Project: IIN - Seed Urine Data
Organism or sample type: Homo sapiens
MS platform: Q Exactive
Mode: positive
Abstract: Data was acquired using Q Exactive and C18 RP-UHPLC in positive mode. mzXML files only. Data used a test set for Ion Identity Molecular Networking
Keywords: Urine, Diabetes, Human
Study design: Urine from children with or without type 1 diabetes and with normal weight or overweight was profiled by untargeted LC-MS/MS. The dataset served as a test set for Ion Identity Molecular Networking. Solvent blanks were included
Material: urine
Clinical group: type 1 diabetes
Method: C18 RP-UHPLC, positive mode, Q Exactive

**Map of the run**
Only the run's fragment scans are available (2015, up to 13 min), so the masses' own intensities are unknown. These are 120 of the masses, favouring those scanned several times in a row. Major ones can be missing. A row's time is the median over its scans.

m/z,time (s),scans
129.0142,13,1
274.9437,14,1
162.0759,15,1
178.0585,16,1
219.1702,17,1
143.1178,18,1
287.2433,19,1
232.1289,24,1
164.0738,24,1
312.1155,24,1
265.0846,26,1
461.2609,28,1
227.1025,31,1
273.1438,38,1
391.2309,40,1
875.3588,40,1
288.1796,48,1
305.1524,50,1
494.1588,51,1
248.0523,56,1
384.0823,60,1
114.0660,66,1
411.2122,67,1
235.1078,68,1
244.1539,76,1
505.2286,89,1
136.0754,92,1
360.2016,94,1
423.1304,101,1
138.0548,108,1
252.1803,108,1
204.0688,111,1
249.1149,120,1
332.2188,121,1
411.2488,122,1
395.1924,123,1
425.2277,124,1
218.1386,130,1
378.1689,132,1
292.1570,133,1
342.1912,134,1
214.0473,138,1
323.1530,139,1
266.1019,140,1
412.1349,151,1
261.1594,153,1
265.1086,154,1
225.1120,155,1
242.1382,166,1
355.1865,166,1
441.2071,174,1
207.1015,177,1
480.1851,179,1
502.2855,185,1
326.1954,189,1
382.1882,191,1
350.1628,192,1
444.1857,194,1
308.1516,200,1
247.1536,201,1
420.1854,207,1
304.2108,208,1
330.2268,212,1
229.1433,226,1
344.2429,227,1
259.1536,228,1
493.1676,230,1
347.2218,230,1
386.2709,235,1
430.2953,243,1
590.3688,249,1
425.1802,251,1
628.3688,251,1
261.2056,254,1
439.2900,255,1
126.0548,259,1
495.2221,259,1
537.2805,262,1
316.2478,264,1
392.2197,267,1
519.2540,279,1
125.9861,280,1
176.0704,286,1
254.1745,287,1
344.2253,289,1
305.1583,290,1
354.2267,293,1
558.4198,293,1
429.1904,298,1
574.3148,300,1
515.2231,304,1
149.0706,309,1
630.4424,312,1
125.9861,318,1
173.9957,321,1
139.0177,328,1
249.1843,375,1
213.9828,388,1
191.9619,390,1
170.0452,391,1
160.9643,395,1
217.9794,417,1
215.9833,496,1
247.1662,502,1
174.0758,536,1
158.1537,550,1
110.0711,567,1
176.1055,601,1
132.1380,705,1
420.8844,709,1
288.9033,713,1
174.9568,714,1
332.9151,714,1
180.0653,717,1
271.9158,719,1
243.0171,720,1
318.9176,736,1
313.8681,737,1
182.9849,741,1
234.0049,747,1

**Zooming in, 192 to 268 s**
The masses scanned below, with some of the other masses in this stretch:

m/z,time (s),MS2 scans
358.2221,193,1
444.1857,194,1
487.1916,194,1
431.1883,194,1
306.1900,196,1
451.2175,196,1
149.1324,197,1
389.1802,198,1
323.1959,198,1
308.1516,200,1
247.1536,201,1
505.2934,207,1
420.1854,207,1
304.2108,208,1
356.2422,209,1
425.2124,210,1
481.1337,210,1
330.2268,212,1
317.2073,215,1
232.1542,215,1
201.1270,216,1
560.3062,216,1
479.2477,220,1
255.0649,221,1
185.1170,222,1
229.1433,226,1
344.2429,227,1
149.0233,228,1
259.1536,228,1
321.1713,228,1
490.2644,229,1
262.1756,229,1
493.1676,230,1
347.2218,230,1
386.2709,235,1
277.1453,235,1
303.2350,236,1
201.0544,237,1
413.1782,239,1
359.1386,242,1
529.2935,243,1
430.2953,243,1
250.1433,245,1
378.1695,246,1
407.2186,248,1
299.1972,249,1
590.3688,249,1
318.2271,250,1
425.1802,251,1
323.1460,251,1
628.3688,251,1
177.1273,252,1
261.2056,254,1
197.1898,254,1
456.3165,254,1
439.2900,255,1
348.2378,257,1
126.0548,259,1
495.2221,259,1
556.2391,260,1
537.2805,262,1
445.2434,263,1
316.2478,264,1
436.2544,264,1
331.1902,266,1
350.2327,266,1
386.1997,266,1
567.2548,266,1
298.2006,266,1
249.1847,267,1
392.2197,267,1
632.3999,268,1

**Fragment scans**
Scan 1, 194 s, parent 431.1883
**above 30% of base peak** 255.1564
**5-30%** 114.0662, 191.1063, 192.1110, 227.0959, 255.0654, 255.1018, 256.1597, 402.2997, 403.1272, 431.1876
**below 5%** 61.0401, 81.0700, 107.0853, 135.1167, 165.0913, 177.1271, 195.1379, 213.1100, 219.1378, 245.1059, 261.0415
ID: Tentative composition C18H32NaO10+. (p = 0.65).
Peak assignments: 165.0913 C10H13O2+; 191.1063 C12H15O2+; 195.1379 C12H19O2+; 219.1378 C14H19O2+; 255.1564 C12H24NaO4+; 431.1876 C18H32NaO10+ (precursor)

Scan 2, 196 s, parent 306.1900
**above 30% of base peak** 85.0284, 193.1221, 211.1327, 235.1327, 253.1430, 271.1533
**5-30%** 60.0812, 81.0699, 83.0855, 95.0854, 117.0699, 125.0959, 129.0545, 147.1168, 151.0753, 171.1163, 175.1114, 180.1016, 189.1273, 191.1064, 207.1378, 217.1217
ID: Lipid: CAR 7:0;O2 (C14H27NO6, [M+H]+).
Peak assignments: 60.0812 C3H10N+; 81.0699 C6H9+; 83.0855 C6H11+; 85.0284 C4H5O2+; 95.0854 C7H11+; 117.0699 C9H9+; 125.0959 C8H13O+; 129.0545 C6H9O3+; 147.1168 C11H15+; 151.0753 C9H11O2+; 171.1163 C13H15+; 175.1114 C12H15O+; 189.1273 C13H17O+; 191.1064 C12H15O2+; 193.1221 C12H17O2+; 207.1378 C13H19O2+; 211.1327 C12H19O3+; 217.1217 C14H17O2+; 235.1327 C14H19O3+; 253.1430 C14H21O4+; 271.1533 C14H23O5+

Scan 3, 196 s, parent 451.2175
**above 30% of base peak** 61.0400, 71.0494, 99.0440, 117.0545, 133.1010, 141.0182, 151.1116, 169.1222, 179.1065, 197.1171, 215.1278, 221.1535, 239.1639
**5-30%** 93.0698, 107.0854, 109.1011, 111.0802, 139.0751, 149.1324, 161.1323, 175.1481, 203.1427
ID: Tentative composition C20H35O11+. This ion alone may not settle the call. (p = 0.76).
Peak assignments: 71.0494 C4H7O+; 93.0698 C7H9+; 99.0440 C5H7O2+; 107.0854 C8H11+; 109.1011 C8H13+; 111.0802 C7H11O+; 117.0545 C5H9O3+; 133.1010 C10H13+; 139.0751 C8H11O2+; 141.0182 C6H5O4+; 149.1324 C11H17+; 151.1116 C10H15O+; 161.1323 C12H17+; 169.1222 C10H17O2+; 175.1481 C13H19+; 179.1065 C11H15O2+; 197.1171 C11H17O3+; 203.1427 C14H19O+; 215.1278 C11H19O4+; 221.1535 C14H21O2+; 239.1639 C14H23O3+

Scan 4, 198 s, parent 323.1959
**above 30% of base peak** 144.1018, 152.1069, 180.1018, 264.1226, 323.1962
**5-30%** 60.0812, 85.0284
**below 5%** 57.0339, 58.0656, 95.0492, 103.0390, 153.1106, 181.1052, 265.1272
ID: The ion is C17H27N2O4+. (p = 0.99).
Peak assignments: 60.0812 C3H10N+; 85.0284 C4H5O2+; 144.1018 C7H14NO2+; 152.1069 C9H14NO+; 180.1018 C10H14NO2+; 264.1226 C14H18NO4+; 323.1962 C17H27N2O4+ (precursor)

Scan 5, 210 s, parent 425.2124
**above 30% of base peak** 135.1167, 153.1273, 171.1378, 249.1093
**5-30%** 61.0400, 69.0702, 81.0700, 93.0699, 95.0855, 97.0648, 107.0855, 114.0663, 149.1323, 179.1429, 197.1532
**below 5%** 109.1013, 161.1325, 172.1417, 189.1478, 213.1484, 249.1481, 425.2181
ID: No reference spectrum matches. Formula candidates: C17H33N2O10+ 0.42. Fragments with one fitting formula: 171.1378 C10H19O2+, 153.1273 C10H17O+, 149.1323 C11H17+, 135.1167 C10H15+, 114.0663 C4H8N3O+, 107.0855 C8H11+, 97.0648 C6H9O+, 95.0855 C7H11+, 93.0699 C7H9+, 81.0700 C6H9+, 69.0702 C5H9+.

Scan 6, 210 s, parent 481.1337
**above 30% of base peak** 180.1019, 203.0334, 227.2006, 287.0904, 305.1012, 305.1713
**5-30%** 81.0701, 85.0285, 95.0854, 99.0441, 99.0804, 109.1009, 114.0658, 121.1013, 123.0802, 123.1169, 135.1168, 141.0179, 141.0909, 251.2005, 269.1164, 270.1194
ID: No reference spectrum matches. Formula: undetermined. Mass differences fit C6H8O6 to 305.1012. Fragments with one fitting formula: 141.0909 C8H13O2+, 135.1168 C10H15+, 123.1169 C9H15+, 123.0802 C8H11O+, 121.1013 C9H13+, 114.0658 C4H8N3O+, 109.1009 C8H13+, 99.0804 C6H11O+, 99.0441 C5H7O2+, 95.0854 C7H11+, 85.0285 C4H5O2+, 81.0701 C6H9+.

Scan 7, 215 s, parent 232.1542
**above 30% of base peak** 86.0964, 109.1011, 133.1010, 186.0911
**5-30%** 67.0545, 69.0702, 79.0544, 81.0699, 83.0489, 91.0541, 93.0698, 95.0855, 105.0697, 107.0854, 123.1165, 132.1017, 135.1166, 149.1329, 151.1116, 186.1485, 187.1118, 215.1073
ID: Tentative composition C11H22NO4+. (p = 0.83).
Peak assignments: 67.0545 C5H7+; 69.0702 C5H9+; 79.0544 C6H7+; 81.0699 C6H9+; 83.0489 C5H7O+; 86.0964 C5H12N+; 91.0541 C7H7+; 93.0698 C7H9+; 95.0855 C7H11+; 105.0697 C8H9+; 107.0854 C8H11+; 109.1011 C8H13+; 123.1165 C9H15+; 132.1017 C6H14NO2+; 133.1010 C10H13+; 135.1166 C10H15+; 151.1116 C10H15O+; 186.1485 C10H20NO2+

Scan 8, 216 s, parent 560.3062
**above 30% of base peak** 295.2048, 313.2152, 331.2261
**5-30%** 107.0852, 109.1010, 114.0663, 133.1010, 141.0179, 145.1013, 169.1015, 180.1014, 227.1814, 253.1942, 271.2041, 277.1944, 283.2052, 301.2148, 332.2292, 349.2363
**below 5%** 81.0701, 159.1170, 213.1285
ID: Likely formula C27H42O11 ([M+NH4]+, ion C27H46NO11+). (p = 0.90). Class: Steroids and steroid derivatives.
Peak assignments: 81.0701 C6H9+; 107.0852 C8H11+; 109.1010 C8H13+; 133.1010 C10H13+; 141.0179 C6H5O4+; 145.1013 C11H13+; 159.1170 C12H15+; 169.1015 C13H13+; 180.1014 C10H14NO2+; 253.1942 C19H25+; 277.1944 C21H25+; 283.2052 C20H27O+; 295.2048 C21H27O+; 301.2148 C20H29O2+; 331.2261 C21H31O3+; 349.2363 C21H33O4+
Ranked candidates for C27H42O11 [M+NH4]+: CC12CCC(OC3OC(C(=O)O)C(O)C(O)C3O)CC1CCC1C2C(O)CC2(C)C1CCC2(O)C(=O)CO, p=12%; Cortolone-3-glucuronide, CC12CC(OC3OC(C(=O)O)C(O)C(O)C3O)CCC1CCC1C2C(=O)CC2(C)C1CCC2(O)C(O)CO, p=9%; not listed, p=79%

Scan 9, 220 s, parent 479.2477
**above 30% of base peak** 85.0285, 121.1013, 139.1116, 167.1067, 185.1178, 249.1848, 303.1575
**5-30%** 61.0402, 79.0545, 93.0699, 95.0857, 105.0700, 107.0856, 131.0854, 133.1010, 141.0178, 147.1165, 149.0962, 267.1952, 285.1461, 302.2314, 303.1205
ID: Likely formula C22H38O11 ([M+H]+, ion C22H39O11+). (p = 0.75).
Peak assignments: 79.0545 C6H7+; 85.0285 C4H5O2+; 93.0699 C7H9+; 95.0857 C7H11+; 105.0700 C8H9+; 107.0856 C8H11+; 121.1013 C9H13+; 131.0854 C10H11+; 133.1010 C10H13+; 139.1116 C9H15O+; 141.0178 C6H5O4+; 147.1165 C11H15+; 149.0962 C10H13O+; 167.1067 C10H15O2+; 185.1178 C10H17O3+; 249.1848 C16H25O2+; 267.1952 C16H27O3+

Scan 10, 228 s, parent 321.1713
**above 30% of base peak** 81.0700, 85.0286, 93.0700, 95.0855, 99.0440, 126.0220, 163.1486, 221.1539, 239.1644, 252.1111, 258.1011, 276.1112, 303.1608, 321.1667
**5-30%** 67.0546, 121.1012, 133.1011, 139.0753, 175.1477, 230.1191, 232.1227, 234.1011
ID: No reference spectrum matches. Formula: undetermined. Mass differences fit H2O to 303.1608. Fragments with one fitting formula: 163.1486 C12H19+, 133.1011 C10H13+, 121.1012 C9H13+, 99.0440 C5H7O2+, 95.0855 C7H11+, 93.0700 C7H9+, 85.0286 C4H5O2+, 81.0700 C6H9+, 67.0546 C5H7+.

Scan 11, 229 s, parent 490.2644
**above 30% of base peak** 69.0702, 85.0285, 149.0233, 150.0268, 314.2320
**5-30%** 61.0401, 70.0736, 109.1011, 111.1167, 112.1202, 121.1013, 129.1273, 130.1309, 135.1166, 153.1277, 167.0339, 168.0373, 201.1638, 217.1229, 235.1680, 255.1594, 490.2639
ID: Tentative composition C23H40NO10+. (p = 0.57).
Peak assignments: 69.0702 C5H9+; 85.0285 C4H5O2+; 109.1011 C8H13+; 111.1167 C8H15+; 121.1013 C9H13+; 129.1273 C8H17O+; 135.1166 C10H15+; 149.0233 C8H5O3+; 153.1277 C10H17O+; 167.0339 C8H7O4+; 201.1638 C15H21+; 217.1229 C14H17O2+; 235.1680 C15H23O2+; 255.1594 C14H23O4+; 314.2320 C17H32NO4+; 490.2639 C23H40NO10+ (precursor)

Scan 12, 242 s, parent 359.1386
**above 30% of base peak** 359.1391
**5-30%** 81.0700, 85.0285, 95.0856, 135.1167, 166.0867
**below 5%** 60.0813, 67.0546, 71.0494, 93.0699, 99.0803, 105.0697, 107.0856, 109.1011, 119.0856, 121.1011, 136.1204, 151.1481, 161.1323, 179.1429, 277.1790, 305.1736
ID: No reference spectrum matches. Formula candidates: C22H19N2O3+ 0.66. If right, neutral C22H18N2O3, [M+H]+. Under C22H19N2O3+: fragment formulas: 166.0867 C9H12NO2+, 119.0856 C9H11+, 107.0856 C8H11+, 105.0697 C8H9+, 99.0803 C6H11O+, 95.0856 C7H11+, 93.0699 C7H9+, 85.0285 C4H5O2+, 81.0700 C6H9+, 71.0494 C4H7O+, 67.0546 C5H7+.

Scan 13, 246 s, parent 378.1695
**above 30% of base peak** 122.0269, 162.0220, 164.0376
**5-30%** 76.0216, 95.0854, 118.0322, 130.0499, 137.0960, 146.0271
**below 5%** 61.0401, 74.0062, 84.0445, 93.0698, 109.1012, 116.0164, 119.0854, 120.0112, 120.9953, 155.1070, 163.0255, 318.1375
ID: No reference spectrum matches. Formula candidates: C15H28N3O6S+ 0.15. Fragments with one fitting formula: 137.0960 C9H13O+, 130.0499 C5H8NO3+, 95.0854 C7H11+.

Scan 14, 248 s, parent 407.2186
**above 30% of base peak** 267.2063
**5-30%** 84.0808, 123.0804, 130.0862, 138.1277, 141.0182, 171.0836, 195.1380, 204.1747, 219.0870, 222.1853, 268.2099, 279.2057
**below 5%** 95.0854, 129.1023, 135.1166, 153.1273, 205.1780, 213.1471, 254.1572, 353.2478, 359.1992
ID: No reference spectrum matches. Formula: undetermined. Fragments with one fitting formula: 138.1277 C9H16N+, 130.0862 C6H12NO2+, 123.0804 C8H11O+, 84.0808 C5H10N+. Possible markers: 84.0808 (lysine or pipecolate immonium).

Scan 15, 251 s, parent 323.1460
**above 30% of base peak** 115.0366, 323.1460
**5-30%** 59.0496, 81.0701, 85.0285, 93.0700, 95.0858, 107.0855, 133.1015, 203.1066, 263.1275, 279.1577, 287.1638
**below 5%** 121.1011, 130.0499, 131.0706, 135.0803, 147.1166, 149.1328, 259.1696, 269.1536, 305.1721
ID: Tentative composition C15H24NaO6+. (p = 0.63).
Peak assignments: 59.0496 C3H7O+; 81.0701 C6H9+; 85.0285 C4H5O2+; 93.0700 C7H9+; 95.0858 C7H11+; 107.0855 C8H11+; 115.0366 C3H8NaO3+; 121.1011 C9H13+; 131.0706 C6H11O3+; 133.1015 C10H13+; 135.0803 C9H11O+; 147.1166 C11H15+; 149.1328 C11H17+; 203.1066 C13H15O2+; 263.1275 C15H19O4+; 279.1577 C14H24NaO4+; 323.1460 C15H24NaO6+ (precursor)

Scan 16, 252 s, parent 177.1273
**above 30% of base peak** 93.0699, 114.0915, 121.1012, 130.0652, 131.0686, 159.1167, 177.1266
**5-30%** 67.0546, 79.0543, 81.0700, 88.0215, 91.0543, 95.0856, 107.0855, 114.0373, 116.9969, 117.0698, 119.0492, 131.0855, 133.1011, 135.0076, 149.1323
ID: The ion is C12H17O+. (p = 1.00).
Peak assignments: 67.0546 C5H7+; 79.0543 C6H7+; 81.0700 C6H9+; 91.0543 C7H7+; 93.0699 C7H9+; 95.0856 C7H11+; 107.0855 C8H11+; 117.0698 C9H9+; 119.0492 C8H7O+; 121.1012 C9H13+; 131.0855 C10H11+; 133.1011 C10H13+; 149.1323 C11H17+; 159.1167 C12H15+; 177.1266 C12H17O+ (precursor)

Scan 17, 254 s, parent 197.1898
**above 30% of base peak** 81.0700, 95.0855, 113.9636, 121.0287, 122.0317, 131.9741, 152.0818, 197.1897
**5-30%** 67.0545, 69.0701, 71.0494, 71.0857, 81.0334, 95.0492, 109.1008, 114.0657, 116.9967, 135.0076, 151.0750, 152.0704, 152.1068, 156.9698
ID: Tentative composition C13H25O+. May be an in-source fragment. Much of the strong signal is not assigned to this ion.

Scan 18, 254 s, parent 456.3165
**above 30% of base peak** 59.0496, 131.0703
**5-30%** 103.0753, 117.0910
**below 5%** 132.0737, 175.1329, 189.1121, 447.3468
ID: Likely formula C21H42O9 ([M+NH4]+, ion C21H46NO9+). (p = 0.99). Class: Organooxygen compounds.
Peak assignments: 59.0496 C3H7O+; 103.0753 C5H11O2+; 117.0910 C6H13O2+; 131.0703 C6H11O3+; 189.1121 C9H17O4+
Ranked candidates for C21H42O9 [M+NH4]+: CC(O)COC(C)COC(C)COC(C)COC(C)COC(C)COC(C)C(=O)O (in silico), p=15%; CC(O)COC(C)COC(C)COC(C)COC(C)COC(C)COCCC(=O)O, p=5%; not listed, p=80%

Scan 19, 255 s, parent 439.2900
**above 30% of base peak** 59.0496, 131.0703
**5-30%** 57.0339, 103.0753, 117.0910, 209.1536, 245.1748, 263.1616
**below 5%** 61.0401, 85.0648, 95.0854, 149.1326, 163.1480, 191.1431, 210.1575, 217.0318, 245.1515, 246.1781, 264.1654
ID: Appears at about the same time as scan 18, and together they fit one molecule, C21H42O9, as [M+NH4]+ there and [M+H]+ here. The ion is then C21H43O9+.
Peak assignments: 57.0339 C3H5O+; 59.0496 C3H7O+; 103.0753 C5H11O2+; 117.0910 C6H13O2+; 131.0703 C6H11O3+; 163.1480 C12H19+; 191.1431 C13H19O+; 209.1536 C13H21O2+; 245.1748 C13H25O4+

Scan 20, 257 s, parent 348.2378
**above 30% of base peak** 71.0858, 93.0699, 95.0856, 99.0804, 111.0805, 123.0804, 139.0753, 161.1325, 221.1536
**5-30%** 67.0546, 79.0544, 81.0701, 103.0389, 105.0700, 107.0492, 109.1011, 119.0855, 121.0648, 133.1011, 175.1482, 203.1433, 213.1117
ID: Likely formula C17H30O6 ([M+NH4]+, ion C17H34NO6+). (p = 0.96).
Peak assignments: 67.0546 C5H7+; 71.0858 C5H11+; 79.0544 C6H7+; 81.0701 C6H9+; 93.0699 C7H9+; 95.0856 C7H11+; 99.0804 C6H11O+; 103.0389 C4H7O3+; 105.0700 C8H9+; 107.0492 C7H7O+; 109.1011 C8H13+; 111.0805 C7H11O+; 119.0855 C9H11+; 121.0648 C8H9O+; 123.0804 C8H11O+; 133.1011 C10H13+; 139.0753 C8H11O2+; 161.1325 C12H17+; 175.1482 C13H19+; 203.1433 C14H19O+; 221.1536 C14H21O2+

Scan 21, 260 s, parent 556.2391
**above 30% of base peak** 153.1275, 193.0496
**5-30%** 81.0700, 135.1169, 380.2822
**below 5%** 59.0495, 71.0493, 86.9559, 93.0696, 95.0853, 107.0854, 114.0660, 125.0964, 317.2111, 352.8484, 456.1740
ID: Likely formula C26H34O12 ([M+NH4]+, ion C26H38NO12+). (p = 0.97). Class: Fatty Acyls.
Peak assignments: 81.0700 C6H9+; 107.0854 C8H11+; 135.1169 C10H15+; 153.1275 C10H17O+; 193.0496 C10H9O4+; 317.2111 C20H29O3+

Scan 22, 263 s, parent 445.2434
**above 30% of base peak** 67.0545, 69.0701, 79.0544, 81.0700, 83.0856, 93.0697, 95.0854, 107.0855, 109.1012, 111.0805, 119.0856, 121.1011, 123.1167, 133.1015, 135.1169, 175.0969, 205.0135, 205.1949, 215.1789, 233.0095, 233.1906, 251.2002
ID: The ion is C22H37O9+. (p = 0.96).
Peak assignments: 67.0545 C5H7+; 69.0701 C5H9+; 79.0544 C6H7+; 81.0700 C6H9+; 83.0856 C6H11+; 93.0697 C7H9+; 95.0854 C7H11+; 107.0855 C8H11+; 109.1012 C8H13+; 111.0805 C7H11O+; 119.0856 C9H11+; 121.1011 C9H13+; 123.1167 C9H15+; 133.1015 C10H13+; 135.1169 C10H15+; 175.0969 C8H15O4+; 205.1949 C15H25+; 215.1789 C16H23+; 233.1906 C16H25O+; 251.2002 C16H27O2+

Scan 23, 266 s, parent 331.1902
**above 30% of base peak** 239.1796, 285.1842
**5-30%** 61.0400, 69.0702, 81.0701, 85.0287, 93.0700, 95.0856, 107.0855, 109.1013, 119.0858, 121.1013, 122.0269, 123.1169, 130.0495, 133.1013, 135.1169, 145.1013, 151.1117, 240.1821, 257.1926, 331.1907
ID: The ion is best explained as C20H27O4+.
Peak assignments: 69.0702 C5H9+; 81.0701 C6H9+; 85.0287 C4H5O2+; 93.0700 C7H9+; 95.0856 C7H11+; 107.0855 C8H11+; 109.1013 C8H13+; 119.0858 C9H11+; 121.1013 C9H13+; 123.1169 C9H15+; 133.1013 C10H13+; 135.1169 C10H15+; 145.1013 C11H13+; 151.1117 C10H15O+; 239.1796 C18H23+; 285.1842 C19H25O2+; 331.1907 C20H27O4+ (precursor)

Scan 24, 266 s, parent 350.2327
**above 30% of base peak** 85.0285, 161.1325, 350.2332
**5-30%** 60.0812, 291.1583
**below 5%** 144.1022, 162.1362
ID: The ion is C20H32NO4+. (p = 1.00). Class: Fatty Acyls.
Peak assignments: 60.0812 C3H10N+; 85.0285 C4H5O2+; 161.1325 C12H17+; 291.1583 C17H23O4+; 350.2332 C20H32NO4+ (precursor)

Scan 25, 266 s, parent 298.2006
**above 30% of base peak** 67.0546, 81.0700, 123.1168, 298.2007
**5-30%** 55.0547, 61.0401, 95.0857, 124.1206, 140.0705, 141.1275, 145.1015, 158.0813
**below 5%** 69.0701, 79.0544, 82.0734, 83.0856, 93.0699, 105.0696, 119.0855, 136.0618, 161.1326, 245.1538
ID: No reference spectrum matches. Formula candidates: C16H28NO4+ 0.79. Under C16H28NO4+: fragments: 158.0813 C7H12NO3+, 145.1015 C11H13+, 141.1275 C9H17O+, 140.0705 C7H10NO2+, 123.1168 C9H15+, 95.0857 C7H11+, 83.0856 C6H11+, 81.0700 C6H9+, 67.0546 C5H7+, 55.0547 C4H7+.

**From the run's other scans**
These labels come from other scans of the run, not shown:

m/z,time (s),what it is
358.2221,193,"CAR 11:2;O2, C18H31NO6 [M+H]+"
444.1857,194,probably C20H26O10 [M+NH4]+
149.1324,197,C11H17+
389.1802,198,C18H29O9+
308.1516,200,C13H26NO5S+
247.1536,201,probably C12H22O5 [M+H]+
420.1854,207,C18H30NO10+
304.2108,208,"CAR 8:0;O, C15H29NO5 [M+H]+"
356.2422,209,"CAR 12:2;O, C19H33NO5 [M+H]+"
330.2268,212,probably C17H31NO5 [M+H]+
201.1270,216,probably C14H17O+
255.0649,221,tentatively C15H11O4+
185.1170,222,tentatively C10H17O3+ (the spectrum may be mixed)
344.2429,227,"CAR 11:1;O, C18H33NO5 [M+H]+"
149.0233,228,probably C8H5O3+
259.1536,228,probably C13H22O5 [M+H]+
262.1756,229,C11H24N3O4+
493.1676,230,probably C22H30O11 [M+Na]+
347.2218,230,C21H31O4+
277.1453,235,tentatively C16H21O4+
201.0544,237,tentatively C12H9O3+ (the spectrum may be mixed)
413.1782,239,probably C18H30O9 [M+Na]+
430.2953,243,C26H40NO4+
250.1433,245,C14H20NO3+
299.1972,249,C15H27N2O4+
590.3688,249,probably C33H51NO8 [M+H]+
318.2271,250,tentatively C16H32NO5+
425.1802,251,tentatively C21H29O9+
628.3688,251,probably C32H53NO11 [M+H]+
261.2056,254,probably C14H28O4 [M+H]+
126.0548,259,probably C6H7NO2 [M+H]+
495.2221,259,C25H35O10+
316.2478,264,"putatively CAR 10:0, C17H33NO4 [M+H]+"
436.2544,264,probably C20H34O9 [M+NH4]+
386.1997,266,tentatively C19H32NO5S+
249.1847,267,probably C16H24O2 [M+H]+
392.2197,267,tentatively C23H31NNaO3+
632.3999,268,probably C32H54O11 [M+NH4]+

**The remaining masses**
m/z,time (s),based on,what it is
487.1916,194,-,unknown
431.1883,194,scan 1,tentatively C18H32NaO10+
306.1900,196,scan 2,"CAR 7:0;O2, C14H27NO6 [M+H]+"
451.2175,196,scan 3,tentatively C20H35O11+
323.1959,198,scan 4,C17H27N2O4+
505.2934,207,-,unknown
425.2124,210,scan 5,unknown
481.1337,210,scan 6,unknown
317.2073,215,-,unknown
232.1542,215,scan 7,tentatively C11H22NO4+
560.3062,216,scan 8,probably C27H42O11 [M+NH4]+
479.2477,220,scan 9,probably C22H38O11 [M+H]+
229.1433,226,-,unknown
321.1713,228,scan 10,unknown
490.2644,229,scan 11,tentatively C23H40NO10+
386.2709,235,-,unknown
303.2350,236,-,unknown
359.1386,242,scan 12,unknown
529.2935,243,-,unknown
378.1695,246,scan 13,unknown
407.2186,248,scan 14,unknown
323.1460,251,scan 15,tentatively C15H24NaO6+
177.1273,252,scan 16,C12H17O+
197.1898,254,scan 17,tentatively C13H25O+ (the spectrum may be mixed)
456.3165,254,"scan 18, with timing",probably [M+NH4]+ of the molecule that gives 439.2900 (C21H42O9)
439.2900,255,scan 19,probably C21H42O9 [M+H]+
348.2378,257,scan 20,probably C17H30O6 [M+NH4]+
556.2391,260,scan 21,probably C26H34O12 [M+NH4]+
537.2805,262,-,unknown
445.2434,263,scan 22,C22H37O9+
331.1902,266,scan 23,C20H27O4+
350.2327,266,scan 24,C20H32NO4+
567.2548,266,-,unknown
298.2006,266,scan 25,unknown

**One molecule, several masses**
- At 255 s, 2 masses probably come from one molecule, C21H42O9: 439.2900 [M+H]+ and 456.3165 [M+NH4]+.